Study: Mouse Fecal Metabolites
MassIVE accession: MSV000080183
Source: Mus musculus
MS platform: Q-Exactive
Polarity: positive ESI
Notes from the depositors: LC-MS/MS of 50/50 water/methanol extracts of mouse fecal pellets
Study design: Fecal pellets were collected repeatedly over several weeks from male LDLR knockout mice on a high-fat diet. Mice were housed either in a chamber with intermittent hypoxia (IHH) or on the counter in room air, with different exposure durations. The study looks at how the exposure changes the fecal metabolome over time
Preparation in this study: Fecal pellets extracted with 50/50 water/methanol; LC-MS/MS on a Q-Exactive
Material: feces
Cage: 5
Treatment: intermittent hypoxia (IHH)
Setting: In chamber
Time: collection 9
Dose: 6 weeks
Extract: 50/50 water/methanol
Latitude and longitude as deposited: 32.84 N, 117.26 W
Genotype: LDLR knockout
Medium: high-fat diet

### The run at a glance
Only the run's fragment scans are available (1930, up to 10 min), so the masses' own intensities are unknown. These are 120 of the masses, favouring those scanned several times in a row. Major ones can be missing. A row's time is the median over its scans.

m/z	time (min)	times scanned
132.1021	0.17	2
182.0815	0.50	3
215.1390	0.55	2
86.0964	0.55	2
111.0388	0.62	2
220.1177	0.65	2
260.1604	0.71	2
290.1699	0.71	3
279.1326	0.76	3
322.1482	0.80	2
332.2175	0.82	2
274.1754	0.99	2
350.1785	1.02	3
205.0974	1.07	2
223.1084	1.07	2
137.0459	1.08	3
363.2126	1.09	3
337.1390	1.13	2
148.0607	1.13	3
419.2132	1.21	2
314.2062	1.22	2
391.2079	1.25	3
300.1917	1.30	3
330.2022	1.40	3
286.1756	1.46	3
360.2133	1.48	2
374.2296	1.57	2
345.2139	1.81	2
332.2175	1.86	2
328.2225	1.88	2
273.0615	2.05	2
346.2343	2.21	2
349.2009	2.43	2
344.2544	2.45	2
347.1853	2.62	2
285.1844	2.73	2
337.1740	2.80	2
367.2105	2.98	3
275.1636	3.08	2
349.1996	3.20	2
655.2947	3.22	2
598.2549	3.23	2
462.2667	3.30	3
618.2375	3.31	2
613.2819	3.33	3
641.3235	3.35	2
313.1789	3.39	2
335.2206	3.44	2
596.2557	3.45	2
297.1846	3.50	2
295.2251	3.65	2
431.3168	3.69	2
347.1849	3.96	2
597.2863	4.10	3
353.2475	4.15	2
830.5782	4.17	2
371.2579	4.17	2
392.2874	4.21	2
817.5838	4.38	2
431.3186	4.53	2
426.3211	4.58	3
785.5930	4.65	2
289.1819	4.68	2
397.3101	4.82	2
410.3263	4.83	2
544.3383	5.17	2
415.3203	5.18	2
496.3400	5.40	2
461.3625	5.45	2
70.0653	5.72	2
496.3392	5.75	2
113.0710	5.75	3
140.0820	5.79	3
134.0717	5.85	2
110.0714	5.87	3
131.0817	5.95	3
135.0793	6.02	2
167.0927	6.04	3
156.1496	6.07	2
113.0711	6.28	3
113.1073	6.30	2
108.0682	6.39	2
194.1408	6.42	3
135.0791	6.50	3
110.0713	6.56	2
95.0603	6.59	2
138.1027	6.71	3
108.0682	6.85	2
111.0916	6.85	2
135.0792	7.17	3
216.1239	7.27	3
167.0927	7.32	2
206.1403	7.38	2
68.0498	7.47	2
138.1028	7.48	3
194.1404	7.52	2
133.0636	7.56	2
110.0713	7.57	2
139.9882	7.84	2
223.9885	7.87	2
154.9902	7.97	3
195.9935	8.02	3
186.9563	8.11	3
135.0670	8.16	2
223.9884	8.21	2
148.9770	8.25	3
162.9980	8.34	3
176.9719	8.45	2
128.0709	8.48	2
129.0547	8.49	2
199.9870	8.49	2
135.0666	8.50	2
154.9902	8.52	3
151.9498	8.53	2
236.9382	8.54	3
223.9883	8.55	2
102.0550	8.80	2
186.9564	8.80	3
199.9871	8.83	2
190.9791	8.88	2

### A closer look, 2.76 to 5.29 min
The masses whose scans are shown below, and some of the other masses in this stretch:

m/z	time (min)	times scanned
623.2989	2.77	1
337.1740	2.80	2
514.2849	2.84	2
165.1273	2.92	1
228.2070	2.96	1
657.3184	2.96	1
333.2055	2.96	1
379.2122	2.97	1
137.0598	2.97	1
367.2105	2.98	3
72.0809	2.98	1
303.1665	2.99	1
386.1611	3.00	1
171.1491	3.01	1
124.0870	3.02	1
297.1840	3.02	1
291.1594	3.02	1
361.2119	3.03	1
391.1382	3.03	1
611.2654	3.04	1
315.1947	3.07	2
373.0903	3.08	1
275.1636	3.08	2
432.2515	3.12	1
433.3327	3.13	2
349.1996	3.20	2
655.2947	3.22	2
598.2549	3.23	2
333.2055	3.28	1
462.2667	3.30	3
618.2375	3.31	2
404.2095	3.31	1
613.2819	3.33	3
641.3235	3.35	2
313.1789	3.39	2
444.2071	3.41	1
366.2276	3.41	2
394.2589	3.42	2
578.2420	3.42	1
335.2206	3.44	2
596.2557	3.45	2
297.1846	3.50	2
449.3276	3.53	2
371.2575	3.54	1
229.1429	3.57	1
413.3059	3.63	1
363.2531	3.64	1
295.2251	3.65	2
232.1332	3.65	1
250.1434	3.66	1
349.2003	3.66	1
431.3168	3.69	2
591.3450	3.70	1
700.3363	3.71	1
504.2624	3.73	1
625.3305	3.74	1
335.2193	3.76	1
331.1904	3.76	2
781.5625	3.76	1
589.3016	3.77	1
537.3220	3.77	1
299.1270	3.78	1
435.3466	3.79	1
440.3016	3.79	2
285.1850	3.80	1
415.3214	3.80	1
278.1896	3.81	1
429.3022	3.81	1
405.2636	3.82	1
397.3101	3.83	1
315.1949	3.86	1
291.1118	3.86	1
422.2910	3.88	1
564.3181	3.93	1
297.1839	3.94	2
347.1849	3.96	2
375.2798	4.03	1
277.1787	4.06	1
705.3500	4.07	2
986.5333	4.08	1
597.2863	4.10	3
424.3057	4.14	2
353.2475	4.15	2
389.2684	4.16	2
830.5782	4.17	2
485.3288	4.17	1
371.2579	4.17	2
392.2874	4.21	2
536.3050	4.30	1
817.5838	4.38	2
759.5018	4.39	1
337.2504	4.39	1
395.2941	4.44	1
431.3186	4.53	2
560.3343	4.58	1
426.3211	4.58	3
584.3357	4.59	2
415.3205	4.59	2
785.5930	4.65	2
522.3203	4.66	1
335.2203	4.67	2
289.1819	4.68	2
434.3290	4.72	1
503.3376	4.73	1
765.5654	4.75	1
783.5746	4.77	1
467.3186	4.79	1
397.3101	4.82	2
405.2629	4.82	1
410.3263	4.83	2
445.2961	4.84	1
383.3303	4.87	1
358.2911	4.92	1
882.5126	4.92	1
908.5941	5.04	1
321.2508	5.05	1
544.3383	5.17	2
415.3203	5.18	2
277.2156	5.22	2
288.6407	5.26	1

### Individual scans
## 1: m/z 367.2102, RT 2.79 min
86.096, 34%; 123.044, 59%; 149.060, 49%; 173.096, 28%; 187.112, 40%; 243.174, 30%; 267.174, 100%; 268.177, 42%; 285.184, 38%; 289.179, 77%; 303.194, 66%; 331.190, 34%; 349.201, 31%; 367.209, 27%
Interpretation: Losses from the precursor: H2O to 349.201, 2 H2O to 331.190, CH2O2 + H2O to 303.194. Fragments with one fitting formula: 86.096 C5H12N+. Formula: undetermined. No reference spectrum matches.

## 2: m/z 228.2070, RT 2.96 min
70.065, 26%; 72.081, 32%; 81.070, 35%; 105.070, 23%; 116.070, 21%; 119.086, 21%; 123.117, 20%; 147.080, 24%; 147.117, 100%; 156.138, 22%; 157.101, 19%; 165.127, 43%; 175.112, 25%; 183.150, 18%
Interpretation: Tentative composition C12H26N3O+. This spectrum alone may not be enough to confirm it.

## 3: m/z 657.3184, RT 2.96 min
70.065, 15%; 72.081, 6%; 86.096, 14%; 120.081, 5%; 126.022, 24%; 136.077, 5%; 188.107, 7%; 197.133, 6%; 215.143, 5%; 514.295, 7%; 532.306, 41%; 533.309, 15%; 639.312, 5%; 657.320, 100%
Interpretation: Fragments with one fitting formula: 120.081 C8H10N+, 86.096 C5H12N+, 72.081 C4H10N+, 70.065 C4H8N+. Formula: undetermined. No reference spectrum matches.

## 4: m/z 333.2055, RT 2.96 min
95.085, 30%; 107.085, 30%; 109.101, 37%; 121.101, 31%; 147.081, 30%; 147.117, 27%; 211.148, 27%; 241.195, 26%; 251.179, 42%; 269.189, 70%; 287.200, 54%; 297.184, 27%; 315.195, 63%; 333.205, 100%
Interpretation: Losses from the precursor: H2O to 315.195, 2 H2O to 297.184, CH2O2 to 287.200, CH2O2 + H2O to 269.189. Fragments with one fitting formula: 147.117 C11H15+, 121.101 C9H13+, 109.101 C8H13+, 107.085 C8H11+, 95.085 C7H11+. Formula: undetermined. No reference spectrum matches.

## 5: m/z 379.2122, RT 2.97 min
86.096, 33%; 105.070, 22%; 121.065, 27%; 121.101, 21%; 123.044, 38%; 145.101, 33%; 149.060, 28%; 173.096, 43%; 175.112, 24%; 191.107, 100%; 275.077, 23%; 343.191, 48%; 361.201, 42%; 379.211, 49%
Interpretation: Losses from the precursor: H2O to 361.201, 2 H2O to 343.191. Ranked ion formulas (unconfirmed): C22H27N4O2+, score 0.69. The first would be C22H26N4O2 as [M+H]+. Assuming C22H27N4O2+: fragments: 361.201 C22H25N4O+, 343.191 C22H23N4+, 191.107 C12H15O2+, 175.112 C12H15O+, 173.096 C12H13O+, 149.060 C9H9O2+, 145.101 C11H13+, 123.044 C7H7O2+, 121.101 C9H13+, 121.065 C8H9O+, 105.070 C8H9+, 86.096 C5H12N+. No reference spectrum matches.

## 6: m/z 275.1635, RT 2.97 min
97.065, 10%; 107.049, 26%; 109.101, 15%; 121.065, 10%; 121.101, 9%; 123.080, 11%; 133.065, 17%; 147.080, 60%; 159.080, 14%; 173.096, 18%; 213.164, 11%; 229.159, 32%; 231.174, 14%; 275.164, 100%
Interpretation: [M+H]+ of C17H22O3; best candidate, uncertain: Podocarpic acid, CC1(C(=O)O)CCCC2(C)c3cc(O)ccc3CCC12.
Fragment ions: 97.065 C6H9O+; 107.049 C7H7O+; 109.101 C8H13+; 121.065 C8H9O+; 121.101 C9H13+; 123.080 C8H11O+; 133.065 C9H9O+; 147.080 C10H11O+; 159.080 C11H11O+; 173.096 C12H13O+; 213.164 C16H21+ (loss of CH2O3); 229.159 C16H21O+ (loss of CH2O2); 231.174 C16H23O+ (loss of CO2); 275.164 C17H23O3+ (precursor)
Chance of each structure for C17H22O3 [M+H]+: Podocarpic acid, CC1(C(=O)O)CCCC2(C)c3cc(O)ccc3CCC12 54%; 13-Hydroxy-8,11,13-podocarpatrien-18-oic acid, CC1(C(=O)O)CCCC2(C)c3ccc(O)cc3CCC12 16%; not listed 30%

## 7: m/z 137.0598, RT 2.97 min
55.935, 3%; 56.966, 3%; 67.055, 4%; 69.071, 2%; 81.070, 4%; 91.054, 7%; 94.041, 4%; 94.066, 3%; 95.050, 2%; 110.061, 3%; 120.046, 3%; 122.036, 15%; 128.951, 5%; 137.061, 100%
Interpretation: Losses from the precursor: C2H2O to 95.050, CH2O2 to 91.054. Fragments with one fitting formula: 95.050 C6H7O+, 91.054 C7H7+, 81.070 C6H9+, 69.071 C5H9+, 67.055 C5H7+. Formula: undetermined. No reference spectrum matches.

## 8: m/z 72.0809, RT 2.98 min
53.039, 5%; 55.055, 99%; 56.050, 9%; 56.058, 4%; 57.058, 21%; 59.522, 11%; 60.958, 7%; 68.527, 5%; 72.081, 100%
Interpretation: Tentative composition C4H10N+.
Fragment ions: 55.055 C4H7+ (loss of NH3); 56.050 C3H6N+ (loss of CH4); 72.081 C4H10N+ (precursor)

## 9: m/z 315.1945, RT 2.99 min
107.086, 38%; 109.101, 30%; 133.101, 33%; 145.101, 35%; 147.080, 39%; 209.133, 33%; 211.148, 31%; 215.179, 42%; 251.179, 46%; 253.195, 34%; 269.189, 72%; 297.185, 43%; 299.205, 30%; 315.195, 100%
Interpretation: Losses from the precursor: H2O to 297.185, CH2O2 to 269.189, CH2O2 + H2O to 251.179. Fragments with one fitting formula: 145.101 C11H13+, 133.101 C10H13+, 109.101 C8H13+, 107.086 C8H11+. Formula: undetermined. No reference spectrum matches.

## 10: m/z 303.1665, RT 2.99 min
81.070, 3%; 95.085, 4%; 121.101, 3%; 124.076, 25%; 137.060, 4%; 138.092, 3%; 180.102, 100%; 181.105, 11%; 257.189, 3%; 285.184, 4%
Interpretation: Tentative composition C12H23N4O5+. Possibly formed in the source.
Fragment ions: 124.076 C7H10NO+; 180.102 C10H14NO2+

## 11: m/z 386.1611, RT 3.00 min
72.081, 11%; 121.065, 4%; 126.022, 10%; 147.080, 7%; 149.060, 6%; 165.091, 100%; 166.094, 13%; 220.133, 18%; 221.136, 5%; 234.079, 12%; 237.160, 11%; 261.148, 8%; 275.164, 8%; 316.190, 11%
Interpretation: [M+H]+ of C18H27NO6S; best candidate, uncertain: alpha-CEHC taurine, Cc1c(C)c2c(c(C)c1O)CCC(C)(CCC(=O)NCCS(=O)(=O)O)O2.
Fragment ions: 72.081 C4H10N+; 121.065 C8H9O+; 126.022 C2H8NO3S+; 147.080 C10H11O+; 149.060 C9H9O2+; 165.091 C10H13O2+; 220.133 C13H18NO2+; 234.079 C9H16NO4S+; 261.148 C16H21O3+; 275.164 C17H23O3+
Chance of each structure for C18H27NO6S [M+H]+: alpha-CEHC taurine, Cc1c(C)c2c(c(C)c1O)CCC(C)(CCC(=O)NCCS(=O)(=O)O)O2 62%; not listed 38%

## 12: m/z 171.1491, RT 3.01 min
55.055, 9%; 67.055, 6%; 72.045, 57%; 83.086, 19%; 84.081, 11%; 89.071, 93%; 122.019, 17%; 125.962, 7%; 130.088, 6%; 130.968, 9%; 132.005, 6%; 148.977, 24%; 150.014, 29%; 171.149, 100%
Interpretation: [M+H]+ of C9H18N2O; best candidate, uncertain: 3-Cyclohexyl-1,1-dimethylurea, CN(C)C(=O)NC1CCCCC1.
Fragment ions: 55.055 C4H7+; 67.055 C5H7+; 72.045 C3H6NO+ (loss of C6H13N); 83.086 C6H11+ (loss of C3H8N2O); 84.081 C5H10N+ (loss of C4H9NO); 89.071 C3H9N2O+ (loss of C6H10); 171.149 C9H19N2O+ (precursor)
Chance of each structure for C9H18N2O [M+H]+: 3-Cyclohexyl-1,1-dimethylurea, CN(C)C(=O)NC1CCCCC1 62%; not listed 38%

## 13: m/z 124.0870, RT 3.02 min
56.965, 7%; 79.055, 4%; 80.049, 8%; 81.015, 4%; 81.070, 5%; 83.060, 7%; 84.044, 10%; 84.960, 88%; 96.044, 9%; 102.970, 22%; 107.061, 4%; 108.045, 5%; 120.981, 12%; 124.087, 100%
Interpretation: Tentative composition C6H10N3+.

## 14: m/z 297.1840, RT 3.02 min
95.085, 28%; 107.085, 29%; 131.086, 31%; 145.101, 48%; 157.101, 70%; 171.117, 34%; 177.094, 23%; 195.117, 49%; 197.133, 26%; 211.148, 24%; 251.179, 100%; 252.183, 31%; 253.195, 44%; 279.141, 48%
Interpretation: Losses from the precursor: CO2 to 253.195, CH2O2 to 251.179. Fragments with one fitting formula: 171.117 C13H15+, 157.101 C12H13+, 145.101 C11H13+, 131.086 C10H11+, 107.085 C8H11+, 95.085 C7H11+. Formula: undetermined. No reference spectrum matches.

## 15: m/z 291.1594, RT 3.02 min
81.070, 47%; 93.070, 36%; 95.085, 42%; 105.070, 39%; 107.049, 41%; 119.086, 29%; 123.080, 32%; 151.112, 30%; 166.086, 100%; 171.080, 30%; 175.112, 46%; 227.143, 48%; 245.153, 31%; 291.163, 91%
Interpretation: Losses from the precursor: CH2O2 + H2O to 227.143. Fragments with one fitting formula: 119.086 C9H11+, 105.070 C8H9+, 95.085 C7H11+, 93.070 C7H9+, 81.070 C6H9+. Formula: undetermined. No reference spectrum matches.

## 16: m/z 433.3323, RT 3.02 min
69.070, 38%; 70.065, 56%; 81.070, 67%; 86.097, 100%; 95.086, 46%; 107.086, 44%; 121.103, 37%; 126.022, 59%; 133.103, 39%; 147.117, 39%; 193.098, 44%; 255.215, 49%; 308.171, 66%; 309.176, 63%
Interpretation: Fragments with one fitting formula: 147.117 C11H15+, 107.086 C8H11+, 95.086 C7H11+, 86.097 C5H12N+, 81.070 C6H9+, 70.065 C4H8N+, 69.070 C5H9+. Formula: undetermined. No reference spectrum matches.

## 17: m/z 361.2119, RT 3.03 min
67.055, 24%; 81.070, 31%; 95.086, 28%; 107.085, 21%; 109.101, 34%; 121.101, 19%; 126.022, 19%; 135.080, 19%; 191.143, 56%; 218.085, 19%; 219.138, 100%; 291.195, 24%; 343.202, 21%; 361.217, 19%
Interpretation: Losses from the precursor: H2O to 343.202. Ranked ion formulas (unconfirmed): C20H29N2O4+, score 0.72. The first would be C20H28N2O4 as [M+H]+. Assuming C20H29N2O4+: assigned ions: 343.202 C20H27N2O3+, 291.195 C18H27O3+, 219.138 C14H19O2+, 191.143 C13H19O+, 135.080 C9H11O+, 121.101 C9H13+, 109.101 C8H13+, 107.085 C8H11+, 95.086 C7H11+, 81.070 C6H9+, 67.055 C5H7+. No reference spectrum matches.

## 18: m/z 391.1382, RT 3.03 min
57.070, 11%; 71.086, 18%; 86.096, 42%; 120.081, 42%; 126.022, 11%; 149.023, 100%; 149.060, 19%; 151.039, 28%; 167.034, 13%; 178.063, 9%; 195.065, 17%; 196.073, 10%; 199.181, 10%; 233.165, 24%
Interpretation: Fragments with one fitting formula: 120.081 C8H10N+, 86.096 C5H12N+, 71.086 C5H11+, 57.070 C4H9+. Formula: undetermined. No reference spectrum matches.

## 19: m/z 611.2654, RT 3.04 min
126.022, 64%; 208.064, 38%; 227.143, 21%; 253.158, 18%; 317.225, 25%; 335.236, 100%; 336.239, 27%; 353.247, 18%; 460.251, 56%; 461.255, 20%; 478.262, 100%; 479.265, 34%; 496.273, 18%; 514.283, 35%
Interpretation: Ion C26H47N2O10S2+, likely [M+NH4]+ of C26H43NO10S2; structure open. Class: Steroids and steroid derivatives.
Fragment ions: 126.022 C2H8NO3S+; 208.064 C7H14NO4S+; 227.143 C16H19O+; 460.251 C22H38NO9+; 478.262 C22H40NO10+; 514.283 C26H44NO7S+ (loss of H3NO3S)

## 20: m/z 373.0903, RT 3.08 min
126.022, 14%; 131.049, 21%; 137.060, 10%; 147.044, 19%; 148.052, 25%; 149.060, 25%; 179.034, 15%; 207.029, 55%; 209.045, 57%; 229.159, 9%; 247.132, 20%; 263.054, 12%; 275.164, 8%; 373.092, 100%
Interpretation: Tentatively COc1c2c(cc3ccc(=O)oc13)OC(c1ccc(O)c(O)c1)C(CO)O2 or a related isomer (C19H16O8, [M+H]+).
Fragment ions: 131.049 C9H7O+; 137.060 C8H9O2+; 147.044 C9H7O2+; 148.052 C9H8O2+•; 149.060 C9H9O2+; 179.034 C9H7O4+; 207.029 C10H7O5+; 209.045 C10H9O5+; 263.054 C13H11O6+; 373.092 C19H17O8+ (precursor)
Chance of each structure for C19H16O8 [M+H]+: COc1c2c(cc3ccc(=O)oc13)OC(c1ccc(O)c(O)c1)C(CO)O2 12%; COc1cc2ccc(=O)oc2c2c1OC(c1ccc(O)c(O)c1)C(CO)O2 (in silico) 5%; COc1cc2ccc(=O)oc2c2c1OC(CO)C(c1ccc(O)c(O)c1)O2 (in silico) 3%; not listed 80%

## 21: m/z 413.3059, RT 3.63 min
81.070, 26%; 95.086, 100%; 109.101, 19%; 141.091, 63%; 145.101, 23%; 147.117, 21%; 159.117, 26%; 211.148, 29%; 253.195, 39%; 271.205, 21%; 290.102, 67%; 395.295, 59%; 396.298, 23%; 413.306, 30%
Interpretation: Composition C27H41O3+; not identified further. Class: Steroids and steroid derivatives. Possibly formed in the source.
Fragment ions: 81.070 C6H9+; 95.086 C7H11+; 109.101 C8H13+; 141.091 C8H13O2+; 145.101 C11H13+; 147.117 C11H15+; 159.117 C12H15+; 211.148 C16H19+; 253.195 C19H25+; 271.205 C19H27O+; 395.295 C27H39O2+ (loss of H2O); 413.306 C27H41O3+ (precursor)

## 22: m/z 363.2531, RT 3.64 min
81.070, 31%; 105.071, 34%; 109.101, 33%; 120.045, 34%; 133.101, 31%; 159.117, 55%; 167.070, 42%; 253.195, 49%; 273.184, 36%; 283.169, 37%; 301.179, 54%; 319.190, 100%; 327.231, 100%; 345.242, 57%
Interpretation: Composition C22H35O4+; not identified further. Class: Steroids and steroid derivatives.
Fragment ions: 81.070 C6H9+; 109.101 C8H13+; 133.101 C10H13+; 159.117 C12H15+; 167.070 C9H11O3+; 253.195 C19H25+; 273.184 C18H25O2+ (loss of C4H10O2); 283.169 C19H23O2+; 301.179 C19H25O3+; 319.190 C19H27O4+ (loss of C3H8); 327.231 C22H31O2+ (loss of 2 H2O); 345.242 C22H33O3+ (loss of H2O)

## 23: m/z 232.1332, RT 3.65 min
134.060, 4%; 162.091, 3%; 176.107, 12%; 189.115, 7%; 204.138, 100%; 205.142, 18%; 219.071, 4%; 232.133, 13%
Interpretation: Composition C14H18NO2+; not identified further.
Fragment ions: 176.107 C11H14NO+ (loss of C3H4O); 204.138 C13H18NO+ (loss of CO); 232.133 C14H18NO2+ (precursor)

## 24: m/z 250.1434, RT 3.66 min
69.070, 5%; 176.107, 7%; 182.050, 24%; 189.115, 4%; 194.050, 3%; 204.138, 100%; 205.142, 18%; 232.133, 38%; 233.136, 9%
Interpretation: Composition C14H20NO3+; not identified further.
Fragment ions: 69.070 C5H9+; 176.107 C11H14NO+ (loss of C3H6O2); 204.138 C13H18NO+ (loss of CH2O2); 232.133 C14H18NO2+ (loss of H2O)

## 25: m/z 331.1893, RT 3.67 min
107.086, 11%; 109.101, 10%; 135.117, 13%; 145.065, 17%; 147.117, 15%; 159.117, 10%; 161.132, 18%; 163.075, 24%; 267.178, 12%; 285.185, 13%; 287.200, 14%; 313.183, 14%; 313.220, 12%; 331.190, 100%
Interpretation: Composition C20H27O4+; not identified further.
Fragment ions: 107.086 C8H11+; 109.101 C8H13+; 135.117 C10H15+; 145.065 C10H9O+; 147.117 C11H15+; 159.117 C12H15+; 161.132 C12H17+; 163.075 C10H11O2+; 285.185 C19H25O2+ (loss of CH2O2); 287.200 C19H27O2+ (loss of CO2); 331.190 C20H27O4+ (precursor)

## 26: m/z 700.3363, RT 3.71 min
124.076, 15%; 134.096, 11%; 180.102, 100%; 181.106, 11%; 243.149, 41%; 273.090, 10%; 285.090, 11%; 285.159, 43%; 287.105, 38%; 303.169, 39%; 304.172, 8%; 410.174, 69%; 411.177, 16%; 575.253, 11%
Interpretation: Ion C35H50N5O8S+, likely [M+H]+ of C35H49N5O8S; structure open. Class: Tetrapyrroles and derivatives.
Fragment ions: 124.076 C7H10NO+; 134.096 C9H12N+; 180.102 C10H14NO2+; 243.149 C15H19N2O+; 303.169 C17H23N2O3+; 410.174 C19H28N3O5S+; 575.253 C28H39N4O7S+
Chance of each structure for C35H49N5O8S [M+H]+: CCC1=C(C)C(Cc2[nH]c(Cc3[nH]c(CC4NC(=O)C(C)=C4CC)c(C)c3CCC(=O)O)c(CCC(=O)NCCS(=O)(=O)O)c2C)NC1=O (in silico) 6%; CCC1=C(C)C(Cc2[nH]c(Cc3[nH]c(CC4NC(=O)C(C)=C4CC)c(C)c3CCC(=O)NCCS(=O)(=O)O)c(CCC(=O)O)c2C)NC1=O (in silico) 5%; not listed 89%

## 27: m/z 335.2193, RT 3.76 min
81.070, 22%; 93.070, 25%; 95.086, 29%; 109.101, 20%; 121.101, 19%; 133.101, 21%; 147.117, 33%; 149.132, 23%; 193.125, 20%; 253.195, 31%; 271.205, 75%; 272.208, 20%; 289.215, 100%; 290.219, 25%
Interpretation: Ion C20H31O4+, likely [M+H]+ of C20H30O4; structure open.
Fragment ions: 81.070 C6H9+; 93.070 C7H9+; 95.086 C7H11+; 109.101 C8H13+; 121.101 C9H13+; 133.101 C10H13+; 147.117 C11H15+; 149.132 C11H17+; 253.195 C19H25+; 271.205 C19H27O+ (loss of CH2O2 + H2O); 289.215 C19H29O2+ (loss of CH2O2)
Chance of each structure for C20H30O4 [M+H]+: Agathic acid, C=C1CCC2C(C)(C(=O)O)CCCC2(C)C1CCC(C)=CC(=O)O 17%; C=CC1(C)CC(O)C2(CCC3C(C)(C(=O)O)CCCC3(C)C2=O)C1 11%; CC1(C(=O)O)CCCC2(C)C3CCC4CC3(CCC12)CC4C(=O)O 7%; not listed 65%

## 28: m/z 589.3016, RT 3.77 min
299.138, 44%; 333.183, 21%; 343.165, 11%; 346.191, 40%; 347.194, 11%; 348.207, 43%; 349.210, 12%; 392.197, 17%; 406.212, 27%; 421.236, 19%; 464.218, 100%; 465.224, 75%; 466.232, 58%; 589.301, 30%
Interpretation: Ion C33H41N4O6+, likely [M+H]+ of C33H40N4O6; structure open. Class: Tetrapyrroles and derivatives.
Fragment ions: 299.138 C17H19N2O3+; 333.183 C18H25N2O4+; 343.165 C19H23N2O4+; 346.191 C22H24N3O+; 348.207 C22H26N3O+; 392.197 C23H26N3O3+; 406.212 C24H28N3O3+; 464.218 C26H30N3O5+; 465.224 C26H31N3O5+•; 466.232 C26H32N3O5+; 589.301 C33H41N4O6+ (precursor)

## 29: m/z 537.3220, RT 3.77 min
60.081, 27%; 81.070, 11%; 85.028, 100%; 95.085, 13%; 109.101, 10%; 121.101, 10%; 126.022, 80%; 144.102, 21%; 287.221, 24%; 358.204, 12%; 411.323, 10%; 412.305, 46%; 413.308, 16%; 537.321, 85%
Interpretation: Ion C25H49N2O8S+, likely [M+H]+ of C25H48N2O8S; structure open. Class: Fatty Acyls.
Fragment ions: 60.081 C3H10N+; 81.070 C6H9+; 85.028 C4H5O2+; 95.085 C7H11+; 109.101 C8H13+; 121.101 C9H13+; 126.022 C2H8NO3S+; 144.102 C7H14NO2+; 287.221 C16H31O4+; 358.204 C18H32NO4S+; 411.323 C23H43N2O4+; 412.305 C23H42NO5+; 537.321 C25H49N2O8S+ (precursor)
Chance of each structure for C25H48N2O8S [M+H]+: C[N+](C)(C)CC(CC(=O)[O-])OC(=O)CCCCCCCCCCCCCCC(=O)NCCS(=O)(=O)O (in silico) 21%; not listed 79%

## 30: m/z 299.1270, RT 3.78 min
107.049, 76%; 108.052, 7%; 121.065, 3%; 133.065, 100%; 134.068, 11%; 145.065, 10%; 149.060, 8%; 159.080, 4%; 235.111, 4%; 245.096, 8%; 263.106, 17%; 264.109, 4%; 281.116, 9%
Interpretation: Neutral formula C18H18O4 ([M+H]+); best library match Enterolactone, SMILES O=C1OCC(Cc2cccc(O)c2)C1Cc1cccc(O)c1. Belongs to Lignans, neolignans and related compounds > Furanoid lignans.
Fragment ions: 107.049 C7H7O+ (piece *Cc1cccc(O)c1); 121.065 C8H9O+; 133.065 C9H9O+; 145.065 C10H9O+; 149.060 C9H9O2+; 159.080 C11H11O+; 235.111 C17H15O+ (loss of CH2O2 + H2O); 245.096 C18H13O+ (loss of 3 H2O); 263.106 C18H15O2+ (loss of 2 H2O); 281.116 C18H17O3+ (loss of H2O)

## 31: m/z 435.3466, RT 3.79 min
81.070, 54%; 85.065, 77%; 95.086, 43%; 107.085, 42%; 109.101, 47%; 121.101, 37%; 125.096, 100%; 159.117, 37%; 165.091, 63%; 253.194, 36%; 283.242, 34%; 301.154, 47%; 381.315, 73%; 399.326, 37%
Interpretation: Composition C27H47O4+; not identified further. Class: Steroids and steroid derivatives.
Fragment ions: 81.070 C6H9+; 85.065 C5H9O+; 95.086 C7H11+; 107.085 C8H11+; 109.101 C8H13+; 121.101 C9H13+; 125.096 C8H13O+; 159.117 C12H15+; 165.091 C10H13O2+; 381.315 C27H41O+ (loss of 3 H2O); 399.326 C27H43O2+ (loss of 2 H2O)

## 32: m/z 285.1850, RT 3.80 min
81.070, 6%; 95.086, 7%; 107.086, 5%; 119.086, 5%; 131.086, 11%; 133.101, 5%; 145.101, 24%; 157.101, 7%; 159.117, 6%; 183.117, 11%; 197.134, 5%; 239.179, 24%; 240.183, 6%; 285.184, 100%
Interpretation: Composition C19H25O2+; not identified further.
Fragment ions: 81.070 C6H9+; 95.086 C7H11+; 107.086 C8H11+; 119.086 C9H11+; 131.086 C10H11+; 133.101 C10H13+; 145.101 C11H13+; 157.101 C12H13+; 159.117 C12H15+; 183.117 C14H15+; 239.179 C18H23+ (loss of CH2O2); 285.184 C19H25O2+ (precursor)

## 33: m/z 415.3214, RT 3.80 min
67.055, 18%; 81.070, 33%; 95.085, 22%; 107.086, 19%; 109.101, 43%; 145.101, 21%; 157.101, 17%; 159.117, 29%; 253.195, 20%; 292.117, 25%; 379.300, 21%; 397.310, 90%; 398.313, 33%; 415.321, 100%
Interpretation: Composition C27H43O3+; not identified further. Class: Steroids and steroid derivatives.
Fragment ions: 67.055 C5H7+; 81.070 C6H9+; 95.085 C7H11+; 107.086 C8H11+; 109.101 C8H13+; 145.101 C11H13+; 157.101 C12H13+; 159.117 C12H15+; 253.195 C19H25+; 379.300 C27H39O+ (loss of 2 H2O); 397.310 C27H41O2+ (loss of H2O); 415.321 C27H43O3+ (precursor)

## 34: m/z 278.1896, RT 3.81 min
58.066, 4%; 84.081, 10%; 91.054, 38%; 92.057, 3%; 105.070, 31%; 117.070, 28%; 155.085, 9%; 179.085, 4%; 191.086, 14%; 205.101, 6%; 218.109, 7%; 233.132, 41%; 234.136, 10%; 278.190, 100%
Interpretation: C20H23N, seen as [M+H]+. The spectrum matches Amitriptyline, c1cccc2c1C(=CCCN(C)C)c1ccccc1CC2 (MSI level 2).
Fragment ions: 58.066 C3H8N+ dimethyliminium; 84.081 C5H10N+; 91.054 C7H7+ benzyl/tropylium; 105.070 C8H9+; 117.070 C9H9+; 155.085 C12H11+; 179.085 C14H11+ (loss of C6H13N); 191.086 C15H11+ (loss of C5H13N); 205.101 C16H13+ (piece *C=C1c2ccccc2CCc2ccccc21); 218.109 C17H14+•; 233.132 C18H17+ (loss of C2H7N); 278.190 C20H24N+ (precursor)

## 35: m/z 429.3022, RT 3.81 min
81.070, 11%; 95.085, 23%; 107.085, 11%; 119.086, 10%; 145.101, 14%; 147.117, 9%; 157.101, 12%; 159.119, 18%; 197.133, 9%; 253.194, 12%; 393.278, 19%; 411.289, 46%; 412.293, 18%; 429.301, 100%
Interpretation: Composition C27H41O4+; not identified further. Class: Steroids and steroid derivatives.
Fragment ions: 81.070 C6H9+; 95.085 C7H11+; 107.085 C8H11+; 119.086 C9H11+; 145.101 C11H13+; 147.117 C11H15+; 157.101 C12H13+; 197.133 C15H17+; 253.194 C19H25+; 393.278 C27H37O2+ (loss of 2 H2O); 411.289 C27H39O3+ (loss of H2O); 429.301 C27H41O4+ (precursor)

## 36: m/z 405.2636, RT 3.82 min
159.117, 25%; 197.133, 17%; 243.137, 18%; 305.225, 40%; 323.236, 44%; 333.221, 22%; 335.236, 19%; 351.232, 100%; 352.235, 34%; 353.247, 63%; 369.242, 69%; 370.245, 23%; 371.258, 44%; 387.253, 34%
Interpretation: Composition C24H37O5+; not identified further.
Fragment ions: 159.117 C12H15+; 197.133 C15H17+; 243.137 C16H19O2+; 305.225 C23H29+; 323.236 C23H31O+; 333.221 C24H29O+; 351.232 C24H31O2+ (loss of 3 H2O); 369.242 C24H33O3+ (loss of 2 H2O); 387.253 C24H35O4+ (loss of H2O)

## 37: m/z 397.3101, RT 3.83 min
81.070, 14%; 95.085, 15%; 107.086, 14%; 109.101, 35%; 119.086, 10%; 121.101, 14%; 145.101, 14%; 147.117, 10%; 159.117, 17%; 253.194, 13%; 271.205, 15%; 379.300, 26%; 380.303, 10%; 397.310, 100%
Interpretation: Composition C27H41O2+; not identified further. Class: Steroids and steroid derivatives.
Fragment ions: 81.070 C6H9+; 95.085 C7H11+; 107.086 C8H11+; 109.101 C8H13+; 119.086 C9H11+; 121.101 C9H13+; 145.101 C11H13+; 147.117 C11H15+; 159.117 C12H15+; 253.194 C19H25+; 271.205 C19H27O+; 379.300 C27H39O+ (loss of H2O); 397.310 C27H41O2+ (precursor)

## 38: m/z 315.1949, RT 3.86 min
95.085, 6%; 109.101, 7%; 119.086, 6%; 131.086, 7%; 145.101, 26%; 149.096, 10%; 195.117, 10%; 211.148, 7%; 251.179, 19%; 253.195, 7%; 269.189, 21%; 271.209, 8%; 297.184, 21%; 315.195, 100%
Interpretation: Composition C20H27O3+; not identified further. Class: Prenol lipids.
Fragment ions: 95.085 C7H11+; 109.101 C8H13+; 119.086 C9H11+; 131.086 C10H11+; 145.101 C11H13+; 149.096 C10H13O+; 195.117 C15H15+; 211.148 C16H19+; 251.179 C19H23+ (loss of CH2O2 + H2O); 253.195 C19H25+ (loss of CH2O3); 269.189 C19H25O+ (loss of CH2O2); 297.184 C20H25O2+ (loss of H2O); 315.195 C20H27O3+ (precursor)

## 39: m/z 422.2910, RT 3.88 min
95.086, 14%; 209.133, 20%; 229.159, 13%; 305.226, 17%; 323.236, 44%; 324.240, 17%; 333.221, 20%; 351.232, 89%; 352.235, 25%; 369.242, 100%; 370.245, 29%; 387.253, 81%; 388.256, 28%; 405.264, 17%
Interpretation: Tentatively 3a-7,12-diketo-cholanic-acid, CC(CCC(=O)O)C1CCC2C3C(=O)CC4CC(O)CCC4(C)C3CC(=O)C12C or a related isomer (C24H36O5, [M+NH4]+). Class: Steroids and steroid derivatives.
Fragment ions: 95.086 C7H11+; 209.133 C16H17+; 229.159 C16H21O+; 305.226 C23H29+; 323.236 C23H31O+; 333.221 C24H29O+; 351.232 C24H31O2+; 369.242 C24H33O3+ (loss of 2 H2O + NH3); 387.253 C24H35O4+ (loss of H2O + NH3); 405.264 C24H37O5+ (loss of NH3)
Chance of each structure for C24H36O5 [M+NH4]+: 3a-7,12-diketo-cholanic-acid, CC(CCC(=O)O)C1CCC2C3C(=O)CC4CC(O)CCC4(C)C3CC(=O)C12C 34%; 3alpha-Hydroxy-1,7-dioxo-5beta-cholan-24-oic Acid, CC(CCC(=O)O)C1CCC2C3C(=O)CC4CC(O)CC(=O)C4(C)C3CCC12C 5%; CC(CCC(=O)O)C1CCC2C3CC(=O)C4CC(=O)CCC4(C)C3CC(O)C12C 3%; not listed 58%

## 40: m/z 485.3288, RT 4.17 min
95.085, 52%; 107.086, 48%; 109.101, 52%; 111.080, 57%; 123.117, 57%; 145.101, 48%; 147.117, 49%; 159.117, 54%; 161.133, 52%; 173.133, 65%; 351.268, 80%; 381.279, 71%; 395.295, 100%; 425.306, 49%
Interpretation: Composition C30H45O5+; not identified further.
Fragment ions: 95.085 C7H11+; 107.086 C8H11+; 109.101 C8H13+; 111.080 C7H11O+; 123.117 C9H15+; 145.101 C11H13+; 147.117 C11H15+; 159.117 C12H15+; 161.133 C12H17+; 173.133 C13H17+; 351.268 C25H35O+; 381.279 C26H37O2+; 395.295 C27H39O2+ (loss of C3H6O3); 425.306 C28H41O3+ (loss of C2H4O2)

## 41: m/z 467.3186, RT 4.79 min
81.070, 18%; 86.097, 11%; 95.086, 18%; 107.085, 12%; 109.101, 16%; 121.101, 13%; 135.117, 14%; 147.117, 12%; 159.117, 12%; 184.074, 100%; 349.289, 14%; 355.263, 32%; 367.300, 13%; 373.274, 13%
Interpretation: Fragments with one fitting formula: 159.117 C12H15+, 147.117 C11H15+, 135.117 C10H15+, 121.101 C9H13+, 109.101 C8H13+, 107.085 C8H11+, 95.086 C7H11+, 86.097 C5H12N+, 81.070 C6H9+. Formula: undetermined. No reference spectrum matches.

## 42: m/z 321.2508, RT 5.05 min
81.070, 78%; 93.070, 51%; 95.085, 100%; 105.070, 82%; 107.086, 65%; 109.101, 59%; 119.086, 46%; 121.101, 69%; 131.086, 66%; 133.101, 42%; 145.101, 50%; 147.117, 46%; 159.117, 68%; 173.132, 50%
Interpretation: Fragments with one fitting formula: 121.101 C9H13+, 119.086 C9H11+, 109.101 C8H13+, 107.086 C8H11+, 105.070 C8H9+, 95.085 C7H11+, 93.070 C7H9+, 81.070 C6H9+. Formula: undetermined. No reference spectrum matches.

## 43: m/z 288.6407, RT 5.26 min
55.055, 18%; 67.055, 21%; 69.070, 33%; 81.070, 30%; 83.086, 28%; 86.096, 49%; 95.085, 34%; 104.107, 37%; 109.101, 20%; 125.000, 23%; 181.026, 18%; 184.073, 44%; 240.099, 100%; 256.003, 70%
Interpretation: Fragments with one fitting formula: 86.096 C5H12N+, 83.086 C6H11+, 81.070 C6H9+, 69.070 C5H9+, 67.055 C5H7+, 55.055 C4H7+. Formula: undetermined. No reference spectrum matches.

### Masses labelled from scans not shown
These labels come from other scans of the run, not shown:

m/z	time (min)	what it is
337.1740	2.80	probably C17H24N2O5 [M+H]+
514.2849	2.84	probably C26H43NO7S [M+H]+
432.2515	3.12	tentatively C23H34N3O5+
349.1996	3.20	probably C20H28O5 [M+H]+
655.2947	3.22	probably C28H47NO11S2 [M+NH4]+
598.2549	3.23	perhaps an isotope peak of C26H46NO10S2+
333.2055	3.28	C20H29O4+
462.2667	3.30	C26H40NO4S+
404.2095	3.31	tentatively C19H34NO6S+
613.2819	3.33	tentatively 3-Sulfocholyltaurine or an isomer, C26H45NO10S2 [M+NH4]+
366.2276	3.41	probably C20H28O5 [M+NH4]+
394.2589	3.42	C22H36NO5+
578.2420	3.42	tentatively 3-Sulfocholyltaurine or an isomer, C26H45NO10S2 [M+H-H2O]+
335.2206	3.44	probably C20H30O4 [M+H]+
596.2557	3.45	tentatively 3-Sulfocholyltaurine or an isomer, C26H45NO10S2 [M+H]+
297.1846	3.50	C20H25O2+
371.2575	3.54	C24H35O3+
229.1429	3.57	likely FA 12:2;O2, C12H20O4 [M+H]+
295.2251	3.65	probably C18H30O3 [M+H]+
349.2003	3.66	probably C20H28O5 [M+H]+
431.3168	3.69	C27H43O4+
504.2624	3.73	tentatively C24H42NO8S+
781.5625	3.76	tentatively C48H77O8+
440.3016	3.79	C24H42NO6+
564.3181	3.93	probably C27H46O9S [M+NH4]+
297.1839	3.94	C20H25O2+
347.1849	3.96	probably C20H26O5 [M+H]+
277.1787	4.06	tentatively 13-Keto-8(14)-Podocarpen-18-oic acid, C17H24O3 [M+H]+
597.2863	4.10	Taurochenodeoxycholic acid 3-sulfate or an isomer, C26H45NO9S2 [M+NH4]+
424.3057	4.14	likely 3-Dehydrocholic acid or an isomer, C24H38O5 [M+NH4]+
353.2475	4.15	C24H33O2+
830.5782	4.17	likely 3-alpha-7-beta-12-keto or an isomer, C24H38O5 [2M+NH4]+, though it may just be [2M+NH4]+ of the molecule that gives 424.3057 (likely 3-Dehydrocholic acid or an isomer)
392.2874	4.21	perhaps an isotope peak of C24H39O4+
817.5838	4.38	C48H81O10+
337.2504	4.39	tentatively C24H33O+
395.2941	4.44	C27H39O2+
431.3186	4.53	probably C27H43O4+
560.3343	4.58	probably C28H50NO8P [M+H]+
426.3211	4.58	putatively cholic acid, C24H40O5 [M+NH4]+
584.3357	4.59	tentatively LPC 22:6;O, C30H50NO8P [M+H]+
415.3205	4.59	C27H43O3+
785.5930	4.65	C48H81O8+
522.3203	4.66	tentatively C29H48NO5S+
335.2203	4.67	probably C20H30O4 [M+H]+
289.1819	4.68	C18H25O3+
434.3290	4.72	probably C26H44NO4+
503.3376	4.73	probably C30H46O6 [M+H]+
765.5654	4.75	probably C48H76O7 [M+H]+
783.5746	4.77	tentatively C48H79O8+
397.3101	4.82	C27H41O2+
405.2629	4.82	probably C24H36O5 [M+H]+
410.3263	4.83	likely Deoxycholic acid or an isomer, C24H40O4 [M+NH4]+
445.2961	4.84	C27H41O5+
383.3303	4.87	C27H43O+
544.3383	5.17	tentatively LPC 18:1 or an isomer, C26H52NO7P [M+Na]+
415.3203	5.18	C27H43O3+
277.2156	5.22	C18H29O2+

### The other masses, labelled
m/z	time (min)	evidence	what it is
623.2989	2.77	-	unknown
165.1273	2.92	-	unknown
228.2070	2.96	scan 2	tentatively C12H26N3O+
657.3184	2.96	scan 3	unknown
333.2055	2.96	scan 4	unknown
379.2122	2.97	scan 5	unknown
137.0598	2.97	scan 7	unknown
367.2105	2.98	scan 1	unknown
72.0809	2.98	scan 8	tentatively C4H10N+
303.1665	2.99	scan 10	tentatively C12H23N4O5+
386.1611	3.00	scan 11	tentatively alpha-CEHC taurine, C18H27NO6S [M+H]+
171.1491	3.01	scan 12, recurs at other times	tentatively 3-Cyclohexyl-1,1-dimethylurea, C9H18N2O [M+H]+ (perhaps background, or a peak's tail)
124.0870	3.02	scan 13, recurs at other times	tentatively C6H10N3+ (perhaps background, or a peak's tail)
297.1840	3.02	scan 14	unknown
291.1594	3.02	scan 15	unknown
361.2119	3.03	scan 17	unknown
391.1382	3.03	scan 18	unknown
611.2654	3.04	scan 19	probably C26H43NO10S2 [M+NH4]+
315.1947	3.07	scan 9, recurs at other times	unknown (perhaps background, or a peak's tail)
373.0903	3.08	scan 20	tentatively COc1c2c(cc3ccc(=O)oc13)OC(c1ccc(O)c(O)c1)C(CO)O2 or an isomer, C19H16O8 [M+H]+
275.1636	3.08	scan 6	tentatively Podocarpic acid, C17H22O3 [M+H]+
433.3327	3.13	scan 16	unknown
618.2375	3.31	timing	probably [M+Na]+ of the molecule that gives 613.2819 (tentatively 3-Sulfocholyltaurine or an isomer)
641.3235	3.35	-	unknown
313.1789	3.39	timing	probably [M+H-2H2O]+ of the molecule that gives 366.2276 (C20H28O5)
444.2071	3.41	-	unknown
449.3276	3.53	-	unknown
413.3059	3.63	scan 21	C27H41O3+
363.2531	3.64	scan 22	C22H35O4+
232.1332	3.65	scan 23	C14H18NO2+
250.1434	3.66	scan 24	C14H20NO3+
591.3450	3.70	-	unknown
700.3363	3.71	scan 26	probably C35H49N5O8S [M+H]+
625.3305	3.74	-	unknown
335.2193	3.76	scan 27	probably C20H30O4 [M+H]+
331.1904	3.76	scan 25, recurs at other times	C20H27O4+ (perhaps background, or a peak's tail)
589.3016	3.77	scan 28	probably C33H40N4O6 [M+H]+
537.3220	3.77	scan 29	probably C25H48N2O8S [M+H]+
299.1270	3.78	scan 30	putatively Enterolactone, C18H18O4 [M+H]+
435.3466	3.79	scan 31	C27H47O4+
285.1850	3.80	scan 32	C19H25O2+
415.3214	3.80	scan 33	C27H43O3+
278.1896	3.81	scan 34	putatively Amitriptyline, C20H23N [M+H]+
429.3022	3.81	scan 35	C27H41O4+
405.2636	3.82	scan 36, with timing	probably [M+H]+ of the molecule that gives 422.2910 (tentatively 3a-7,12-diketo-cholanic-acid or an isomer)
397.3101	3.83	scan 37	C27H41O2+
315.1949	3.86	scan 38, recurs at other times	C20H27O3+ (perhaps background, or a peak's tail)
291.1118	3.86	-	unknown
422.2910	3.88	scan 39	tentatively 3a-7,12-diketo-cholanic-acid or an isomer, C24H36O5 [M+NH4]+
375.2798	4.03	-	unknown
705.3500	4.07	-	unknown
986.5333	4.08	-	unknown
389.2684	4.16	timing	probably [M+H-H2O]+ of the molecule that gives 424.3057 (likely 3-Dehydrocholic acid or an isomer)
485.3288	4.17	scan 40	C30H45O5+
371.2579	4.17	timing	probably [M+H-2H2O]+ of the molecule that gives 424.3057 (likely 3-Dehydrocholic acid or an isomer)
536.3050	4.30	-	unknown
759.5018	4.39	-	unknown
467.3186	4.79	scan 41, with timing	probably [M+H-2H2O]+ of the molecule that gives 503.3376 (C30H46O6)
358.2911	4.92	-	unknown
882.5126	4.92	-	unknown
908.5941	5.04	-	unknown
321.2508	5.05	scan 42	unknown
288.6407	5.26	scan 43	unknown

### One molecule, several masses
- At 3.33 min, 2 masses probably come from one molecule, tentatively 3-Sulfocholyltaurine or an isomer (C26H45NO10S2): 613.2819 [M+NH4]+ and 618.2375 [M+Na]+.
- At 3.41 min, 2 masses probably come from one molecule, C20H28O5: 366.2276 [M+NH4]+ and 313.1789 [M+H-2H2O]+.
- At 3.88 min, 2 masses probably come from one molecule, tentatively 3a-7,12-diketo-cholanic-acid or an isomer (C24H36O5): 422.2910 [M+NH4]+ and 405.2636 [M+H]+.
- At 4.14 min, 3 masses probably come from one molecule, likely 3-Dehydrocholic acid or an isomer (C24H38O5): 424.3057 [M+NH4]+, 389.2684 [M+H-H2O]+ and 371.2579 [M+H-2H2O]+.
- At 4.73 min, 2 masses probably come from one molecule, C30H46O6: 503.3376 [M+H]+ and 467.3186 [M+H-2H2O]+.